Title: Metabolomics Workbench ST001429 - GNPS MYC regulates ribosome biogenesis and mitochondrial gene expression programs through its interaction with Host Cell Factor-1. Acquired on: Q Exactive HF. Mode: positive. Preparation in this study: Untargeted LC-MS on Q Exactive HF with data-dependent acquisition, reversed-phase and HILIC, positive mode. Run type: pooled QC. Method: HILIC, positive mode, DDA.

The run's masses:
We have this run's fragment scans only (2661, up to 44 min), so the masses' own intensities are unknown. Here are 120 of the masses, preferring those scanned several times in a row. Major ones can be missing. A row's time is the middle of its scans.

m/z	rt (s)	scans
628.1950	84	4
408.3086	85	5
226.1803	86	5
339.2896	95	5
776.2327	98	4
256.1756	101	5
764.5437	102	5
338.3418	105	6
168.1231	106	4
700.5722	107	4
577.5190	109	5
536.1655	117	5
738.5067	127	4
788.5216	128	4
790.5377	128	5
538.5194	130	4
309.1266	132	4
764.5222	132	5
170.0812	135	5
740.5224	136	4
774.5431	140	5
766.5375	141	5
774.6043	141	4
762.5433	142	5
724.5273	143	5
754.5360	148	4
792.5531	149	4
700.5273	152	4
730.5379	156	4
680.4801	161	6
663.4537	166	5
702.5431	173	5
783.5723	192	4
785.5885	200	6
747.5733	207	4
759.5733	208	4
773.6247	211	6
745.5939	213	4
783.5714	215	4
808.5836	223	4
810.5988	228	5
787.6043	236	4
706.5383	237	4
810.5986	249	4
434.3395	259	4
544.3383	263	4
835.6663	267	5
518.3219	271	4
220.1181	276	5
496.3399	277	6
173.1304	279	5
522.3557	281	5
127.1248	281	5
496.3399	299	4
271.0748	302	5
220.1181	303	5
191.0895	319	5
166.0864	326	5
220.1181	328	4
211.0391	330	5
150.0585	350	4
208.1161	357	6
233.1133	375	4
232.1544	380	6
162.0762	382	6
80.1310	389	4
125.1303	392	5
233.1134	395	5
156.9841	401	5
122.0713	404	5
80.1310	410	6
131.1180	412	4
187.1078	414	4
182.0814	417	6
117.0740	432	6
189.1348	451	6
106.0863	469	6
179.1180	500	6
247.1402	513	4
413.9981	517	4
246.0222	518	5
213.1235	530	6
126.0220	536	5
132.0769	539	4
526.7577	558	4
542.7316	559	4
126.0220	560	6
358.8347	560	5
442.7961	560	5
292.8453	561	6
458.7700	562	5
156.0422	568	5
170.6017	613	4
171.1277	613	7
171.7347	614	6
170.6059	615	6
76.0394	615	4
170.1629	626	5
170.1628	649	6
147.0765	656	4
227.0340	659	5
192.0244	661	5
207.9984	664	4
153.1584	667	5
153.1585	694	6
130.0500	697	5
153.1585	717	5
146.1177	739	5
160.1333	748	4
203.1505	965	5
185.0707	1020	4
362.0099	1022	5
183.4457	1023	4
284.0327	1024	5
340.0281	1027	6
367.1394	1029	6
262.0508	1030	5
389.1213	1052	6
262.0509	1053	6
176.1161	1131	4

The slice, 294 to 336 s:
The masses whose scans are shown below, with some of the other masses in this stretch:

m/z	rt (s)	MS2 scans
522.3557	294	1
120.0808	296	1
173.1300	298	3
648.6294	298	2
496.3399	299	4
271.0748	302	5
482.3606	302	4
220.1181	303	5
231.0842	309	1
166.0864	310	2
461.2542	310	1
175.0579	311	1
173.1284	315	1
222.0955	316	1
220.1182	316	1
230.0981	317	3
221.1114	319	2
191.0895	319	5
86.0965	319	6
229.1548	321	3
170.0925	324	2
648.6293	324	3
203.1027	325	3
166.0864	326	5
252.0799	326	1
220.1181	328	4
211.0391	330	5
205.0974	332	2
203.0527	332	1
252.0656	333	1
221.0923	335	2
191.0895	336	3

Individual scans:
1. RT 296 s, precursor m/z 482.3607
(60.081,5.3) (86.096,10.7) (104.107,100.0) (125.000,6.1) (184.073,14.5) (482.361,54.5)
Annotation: Lipid LPC O-16:0 (C24H52NO6P, [M+H]+), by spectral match. (ether lysophosphatidylcholine).
Peak formulas, by exact mass: 60.081 C3H10N+; 86.096 C5H12N+; 104.107 C5H14NO+; 125.000 C2H6O4P+; 184.073 C5H15NO4P+; 482.361 precursor

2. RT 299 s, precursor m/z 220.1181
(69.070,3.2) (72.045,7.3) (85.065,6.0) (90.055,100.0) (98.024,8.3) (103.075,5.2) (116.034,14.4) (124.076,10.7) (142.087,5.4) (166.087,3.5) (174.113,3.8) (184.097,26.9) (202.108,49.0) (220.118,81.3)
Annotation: Putatively pantothenic acid (C9H17NO5, [M+H]+): CC(C)(CO)C(O)C(=O)NCCC(=O)O.
Peak formulas, by exact mass: 69.070 C5H9+ (C4H9NO5 lost); 72.045 C3H6NO+ (C6H12O4 lost); 85.065 C5H9O+ (C4H9NO4 lost); 90.055 C3H8NO2+ (C6H10O3 lost); 98.024 C4H4NO2+; 103.075 C5H11O2+ (C4H7NO3 lost); 116.034 C4H6NO3+ (C5H12O2 lost); 124.076 C7H10NO+; 142.087 C7H12NO2+ (C2H6O3 lost); 166.087 C9H12NO2+ (3 H2O lost); 174.113 C8H16NO3+ (CH2O2 lost); 184.097 C9H14NO3+ (2 H2O lost); 202.108 C9H16NO4+ (H2O lost); 220.118 precursor

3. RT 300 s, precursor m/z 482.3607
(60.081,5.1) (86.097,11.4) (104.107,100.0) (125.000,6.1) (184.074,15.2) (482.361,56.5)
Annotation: C24H52NO6P, seen as [M+H]+: LPC O-16:0. The spectrum gives chain length, not branching or attachment site. (ether lysophosphatidylcholine).
Peak formulas, by exact mass: 60.081 C3H10N+; 86.097 C5H12N+; 104.107 C5H14NO+; 125.000 C2H6O4P+; 184.074 C5H15NO4P+; 482.361 precursor

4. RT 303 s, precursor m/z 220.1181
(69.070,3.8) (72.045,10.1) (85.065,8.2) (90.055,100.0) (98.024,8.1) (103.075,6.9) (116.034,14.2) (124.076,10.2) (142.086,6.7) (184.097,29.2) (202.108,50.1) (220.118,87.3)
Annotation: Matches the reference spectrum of pantothenic acid. Formula C9H17NO5, ion [M+H]+, structure CC(C)(CO)C(O)C(=O)NCCC(=O)O.
Peak formulas, by exact mass: 69.070 C5H9+ (C4H9NO5 lost); 72.045 C3H6NO+ (C6H12O4 lost); 85.065 C5H9O+ (C4H9NO4 lost); 90.055 C3H8NO2+ (C6H10O3 lost); 98.024 C4H4NO2+; 103.075 C5H11O2+ (C4H7NO3 lost); 116.034 C4H6NO3+ (C5H12O2 lost); 124.076 C7H10NO+; 142.086 C7H12NO2+ (C2H6O3 lost); 184.097 C9H14NO3+ (2 H2O lost); 202.108 C9H16NO4+ (H2O lost); 220.118 precursor

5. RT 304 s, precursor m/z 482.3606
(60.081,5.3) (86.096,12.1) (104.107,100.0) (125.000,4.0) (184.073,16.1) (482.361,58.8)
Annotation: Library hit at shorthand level: LPC O-16:0 | C24H52NO6P | [M+H]+. The spectrum gives chain length, not branching or attachment site. Belongs to ether lysophosphatidylcholine.
Peak formulas, by exact mass: 60.081 C3H10N+; 86.096 C5H12N+; 104.107 C5H14NO+; 125.000 C2H6O4P+; 184.073 C5H15NO4P+; 482.361 precursor

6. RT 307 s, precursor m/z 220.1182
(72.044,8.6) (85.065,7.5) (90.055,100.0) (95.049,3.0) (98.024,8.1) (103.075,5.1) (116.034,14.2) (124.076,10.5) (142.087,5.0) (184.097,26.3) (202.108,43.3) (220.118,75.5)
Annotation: C9H17NO5, seen as [M+H]+. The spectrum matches pantothenic acid, OC(=O)CCNC(=O)C(O)C(C)(C)CO (MSI level 2). Compound class: Organic oxygen compounds / Organooxygen compounds.
Peak formulas, by exact mass: 72.044 C3H6NO+ (C6H12O4 lost); 85.065 C5H9O+ (C4H9NO4 lost); 90.055 C3H8NO2+ (C6H10O3 lost); 95.049 C6H7O+; 98.024 C4H4NO2+; 103.075 C5H11O2+ (C4H7NO3 lost); 116.034 C4H6NO3+ (C5H12O2 lost); 124.076 C7H10NO+; 142.087 C7H12NO2+ (C2H6O3 lost); 184.097 C9H14NO3+ (2 H2O lost); 202.108 C9H16NO4+ (H2O lost); 220.118 precursor

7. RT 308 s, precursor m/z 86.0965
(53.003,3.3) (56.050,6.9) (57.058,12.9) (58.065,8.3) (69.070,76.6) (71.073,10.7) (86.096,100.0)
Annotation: The ion is C5H12N+. Possibly formed in the source.
Peak formulas, by exact mass: 56.050 C3H6N+ (C2H6 lost); 58.065 C3H8N+ (C2H4 lost); 69.070 C5H9+ (NH3 lost); 86.096 precursor

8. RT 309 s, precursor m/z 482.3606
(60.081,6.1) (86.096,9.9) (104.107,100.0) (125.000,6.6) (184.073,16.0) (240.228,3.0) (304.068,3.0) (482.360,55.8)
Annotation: Lipid LPC O-16:0 (C24H52NO6P, [M+H]+), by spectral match. Compound class: ether lysophosphatidylcholine.
Peak formulas, by exact mass: 60.081 C3H10N+; 86.096 C5H12N+; 104.107 C5H14NO+; 125.000 C2H6O4P+; 184.073 C5H15NO4P+; 482.360 precursor

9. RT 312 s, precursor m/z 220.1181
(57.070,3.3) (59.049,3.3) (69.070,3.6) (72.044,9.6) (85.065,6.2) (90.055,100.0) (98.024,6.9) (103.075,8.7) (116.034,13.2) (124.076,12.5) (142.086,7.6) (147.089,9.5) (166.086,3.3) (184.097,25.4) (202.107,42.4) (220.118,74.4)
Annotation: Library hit: pantothenic acid; C9H17NO5; [M+H]+; CC(C)(CO)C(O)C(=O)NCCC(=O)O. Belongs to Organic oxygen compounds / Organooxygen compounds.
Peak formulas, by exact mass: 57.070 C4H9+ (C5H9NO5 lost); 59.049 C3H7O+ (C6H11NO4 lost); 69.070 C5H9+ (C4H9NO5 lost); 72.044 C3H6NO+ (C6H12O4 lost); 85.065 C5H9O+ (C4H9NO4 lost); 90.055 C3H8NO2+ (C6H10O3 lost); 98.024 C4H4NO2+; 103.075 C5H11O2+ (C4H7NO3 lost); 116.034 C4H6NO3+ (C5H12O2 lost); 124.076 C7H10NO+; 142.086 C7H12NO2+ (C2H6O3 lost); 166.086 C9H12NO2+ (3 H2O lost); 184.097 C9H14NO3+ (2 H2O lost); 202.107 C9H16NO4+ (H2O lost); 220.118 precursor

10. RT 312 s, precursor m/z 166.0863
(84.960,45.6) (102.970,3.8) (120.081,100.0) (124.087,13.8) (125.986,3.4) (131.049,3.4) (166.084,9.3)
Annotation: [M+H]+ of C9H11NO2, probably Phenylalanine, NC(Cc1ccccc1)C(=O)O.
Structure candidates for C9H11NO2 [M+H]+, most likely first: Phenylalanine, NC(Cc1ccccc1)C(=O)O (0.82); other (0.18)
Peak formulas, by exact mass: 120.081 C8H10N+ phenylalanine immonium

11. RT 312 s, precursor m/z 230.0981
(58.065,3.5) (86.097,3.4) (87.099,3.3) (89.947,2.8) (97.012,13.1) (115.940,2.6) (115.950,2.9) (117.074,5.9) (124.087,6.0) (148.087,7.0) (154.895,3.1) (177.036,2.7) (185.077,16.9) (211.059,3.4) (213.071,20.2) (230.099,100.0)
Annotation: Losses from the precursor: NH3 to 213.071, CH3NO to 185.077. By mass alone: 86.097 C5H12N+, 58.065 C3H8N+.

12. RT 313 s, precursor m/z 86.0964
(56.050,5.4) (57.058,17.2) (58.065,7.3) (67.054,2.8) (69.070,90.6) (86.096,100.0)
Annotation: The ion is C5H12N+.
Peak formulas, by exact mass: 56.050 C3H6N+ (C2H6 lost); 58.065 C3H8N+ (C2H4 lost); 69.070 C5H9+ (NH3 lost); 86.096 precursor

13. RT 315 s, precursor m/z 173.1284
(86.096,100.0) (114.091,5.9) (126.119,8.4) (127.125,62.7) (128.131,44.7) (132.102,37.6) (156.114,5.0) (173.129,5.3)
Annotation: The ion is C8H17N2O2+. Class: Carboxylic acids and derivatives.
Peak formulas, by exact mass: 86.096 C5H12N+ (C3H5NO2 lost); 114.091 C6H12NO+ (C2H5NO lost); 132.102 C6H14NO2+ (C2H3N lost); 173.129 precursor

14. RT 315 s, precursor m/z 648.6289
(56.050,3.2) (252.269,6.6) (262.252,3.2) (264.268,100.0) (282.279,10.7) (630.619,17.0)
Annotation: The fragments point to ceramide: Cer 18:1;O2/24:1, C42H81NO3, [M+H]+.
Peak formulas, by exact mass: 252.269 C17H34N+; 264.268 C18H34N+; 282.279 C18H36NO+; 630.619 C42H80NO2+ (H2O lost)

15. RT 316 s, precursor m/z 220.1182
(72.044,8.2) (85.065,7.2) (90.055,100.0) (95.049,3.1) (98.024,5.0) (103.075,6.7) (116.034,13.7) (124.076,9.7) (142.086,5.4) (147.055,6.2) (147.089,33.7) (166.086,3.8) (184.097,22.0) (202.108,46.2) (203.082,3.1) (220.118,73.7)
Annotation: Neutral formula C9H17NO5 ([M+H]+); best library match pantothenic acid, SMILES CC(C)(CO)C(O)C(=O)NCCC(=O)O. Compound class: Organic oxygen compounds / Organooxygen compounds.
Peak formulas, by exact mass: 72.044 C3H6NO+ (C6H12O4 lost); 85.065 C5H9O+ (C4H9NO4 lost); 90.055 C3H8NO2+ (C6H10O3 lost); 95.049 C6H7O+; 98.024 C4H4NO2+; 103.075 C5H11O2+ (C4H7NO3 lost); 116.034 C4H6NO3+ (C5H12O2 lost); 124.076 C7H10NO+; 142.086 C7H12NO2+ (C2H6O3 lost); 166.086 C9H12NO2+ (3 H2O lost); 184.097 C9H14NO3+ (2 H2O lost); 202.108 C9H16NO4+ (H2O lost); 220.118 precursor

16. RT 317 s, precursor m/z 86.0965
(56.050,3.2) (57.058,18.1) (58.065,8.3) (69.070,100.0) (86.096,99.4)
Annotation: The ion is C5H12N+.
Peak formulas, by exact mass: 58.065 C3H8N+ (C2H4 lost); 69.070 C5H9+ (NH3 lost); 86.096 precursor

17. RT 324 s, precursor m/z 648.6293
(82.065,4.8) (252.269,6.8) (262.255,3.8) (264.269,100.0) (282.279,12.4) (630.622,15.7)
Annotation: [M+H]+ of Cer 18:1;O2/24:1, C42H81NO3 (rule-based lipid annotation).
Peak formulas, by exact mass: 82.065 C5H8N+; 252.269 C17H34N+; 264.269 C18H34N+; 282.279 C18H36NO+

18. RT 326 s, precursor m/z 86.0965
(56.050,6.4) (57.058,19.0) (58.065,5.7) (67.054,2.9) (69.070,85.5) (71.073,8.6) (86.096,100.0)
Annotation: The ion is C5H12N+.
Peak formulas, by exact mass: 56.050 C3H6N+ (C2H6 lost); 58.065 C3H8N+ (C2H4 lost); 69.070 C5H9+ (NH3 lost); 86.096 precursor

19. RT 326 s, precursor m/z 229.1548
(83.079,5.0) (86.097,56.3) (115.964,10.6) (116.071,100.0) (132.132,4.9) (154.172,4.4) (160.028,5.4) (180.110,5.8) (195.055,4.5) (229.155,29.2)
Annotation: C11H21N2O3+; most likely C11H20N2O3 as [M+H]+. No structure assigned.
Structure candidates for C11H20N2O3 [M+H]+, most likely first: H-Ile-Pro-OH, CCC(C)C(N)C(=O)N1CCCC1C(=O)O (0.22); Leucylproline, CC(C)CC(N)C(=O)N1CCCC1C(=O)O (0.13); other (0.65)
Peak formulas, by exact mass: 86.097 C5H12N+ (C6H9NO3 lost); 116.071 C5H10NO2+ (C6H11NO lost); 229.155 precursor

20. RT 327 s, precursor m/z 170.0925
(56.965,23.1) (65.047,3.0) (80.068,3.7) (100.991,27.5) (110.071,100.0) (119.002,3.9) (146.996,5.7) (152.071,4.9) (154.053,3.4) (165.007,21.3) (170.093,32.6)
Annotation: Tentatively Histidine methyl ester, COC(=O)C(N)Cc1c[nH]cn1 (C7H11N3O2, [M+H]+).
Structure candidates for C7H11N3O2 [M+H]+, most likely first: Histidine methyl ester, COC(=O)C(N)Cc1c[nH]cn1 (0.50); CC(=O)OC(N)Cc1cnc[nH]1 (in silico) (0.03); other (0.47)
Peak formulas, by exact mass: 110.071 C5H8N3+ (C2H4O2 lost); 170.093 precursor

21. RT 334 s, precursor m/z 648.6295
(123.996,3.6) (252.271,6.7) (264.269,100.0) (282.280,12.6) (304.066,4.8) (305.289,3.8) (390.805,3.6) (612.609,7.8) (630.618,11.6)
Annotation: [M+H]+ of Cer 18:1;O2/24:1, C42H81NO3 (rule-based lipid annotation).
Peak formulas, by exact mass: 264.269 C18H34N+; 282.280 C18H36NO+; 612.609 C42H78NO+ (2 H2O lost); 630.618 C42H80NO2+ (H2O lost)

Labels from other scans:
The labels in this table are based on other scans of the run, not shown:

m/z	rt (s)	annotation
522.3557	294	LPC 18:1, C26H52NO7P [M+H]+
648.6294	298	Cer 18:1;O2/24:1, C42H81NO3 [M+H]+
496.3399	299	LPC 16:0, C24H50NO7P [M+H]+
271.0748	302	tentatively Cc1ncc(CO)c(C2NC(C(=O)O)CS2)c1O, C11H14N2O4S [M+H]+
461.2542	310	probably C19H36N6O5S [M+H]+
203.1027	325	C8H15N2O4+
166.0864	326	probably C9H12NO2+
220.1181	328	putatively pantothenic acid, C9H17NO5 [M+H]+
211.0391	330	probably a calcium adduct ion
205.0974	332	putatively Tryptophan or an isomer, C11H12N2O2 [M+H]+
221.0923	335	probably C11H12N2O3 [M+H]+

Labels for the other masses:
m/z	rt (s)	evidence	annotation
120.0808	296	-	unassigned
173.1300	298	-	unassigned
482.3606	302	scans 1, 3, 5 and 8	putatively LPC O-16:0, C24H52NO6P [M+H]+
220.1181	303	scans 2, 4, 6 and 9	putatively pantothenic acid, C9H17NO5 [M+H]+
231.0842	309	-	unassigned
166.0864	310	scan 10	likely Phenylalanine, C9H11NO2 [M+H]+
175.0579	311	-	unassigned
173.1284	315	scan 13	C8H17N2O2+
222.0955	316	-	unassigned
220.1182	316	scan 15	putatively pantothenic acid, C9H17NO5 [M+H]+
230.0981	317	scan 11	unassigned
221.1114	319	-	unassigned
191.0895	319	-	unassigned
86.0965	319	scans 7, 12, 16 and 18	C5H12N+
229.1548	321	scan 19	probably C11H20N2O3 [M+H]+
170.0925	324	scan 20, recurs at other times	tentatively Histidine methyl ester, C7H11N3O2 [M+H]+ (perhaps background, or a peak's tail)
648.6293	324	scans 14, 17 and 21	Cer 18:1;O2/24:1, C42H81NO3 [M+H]+
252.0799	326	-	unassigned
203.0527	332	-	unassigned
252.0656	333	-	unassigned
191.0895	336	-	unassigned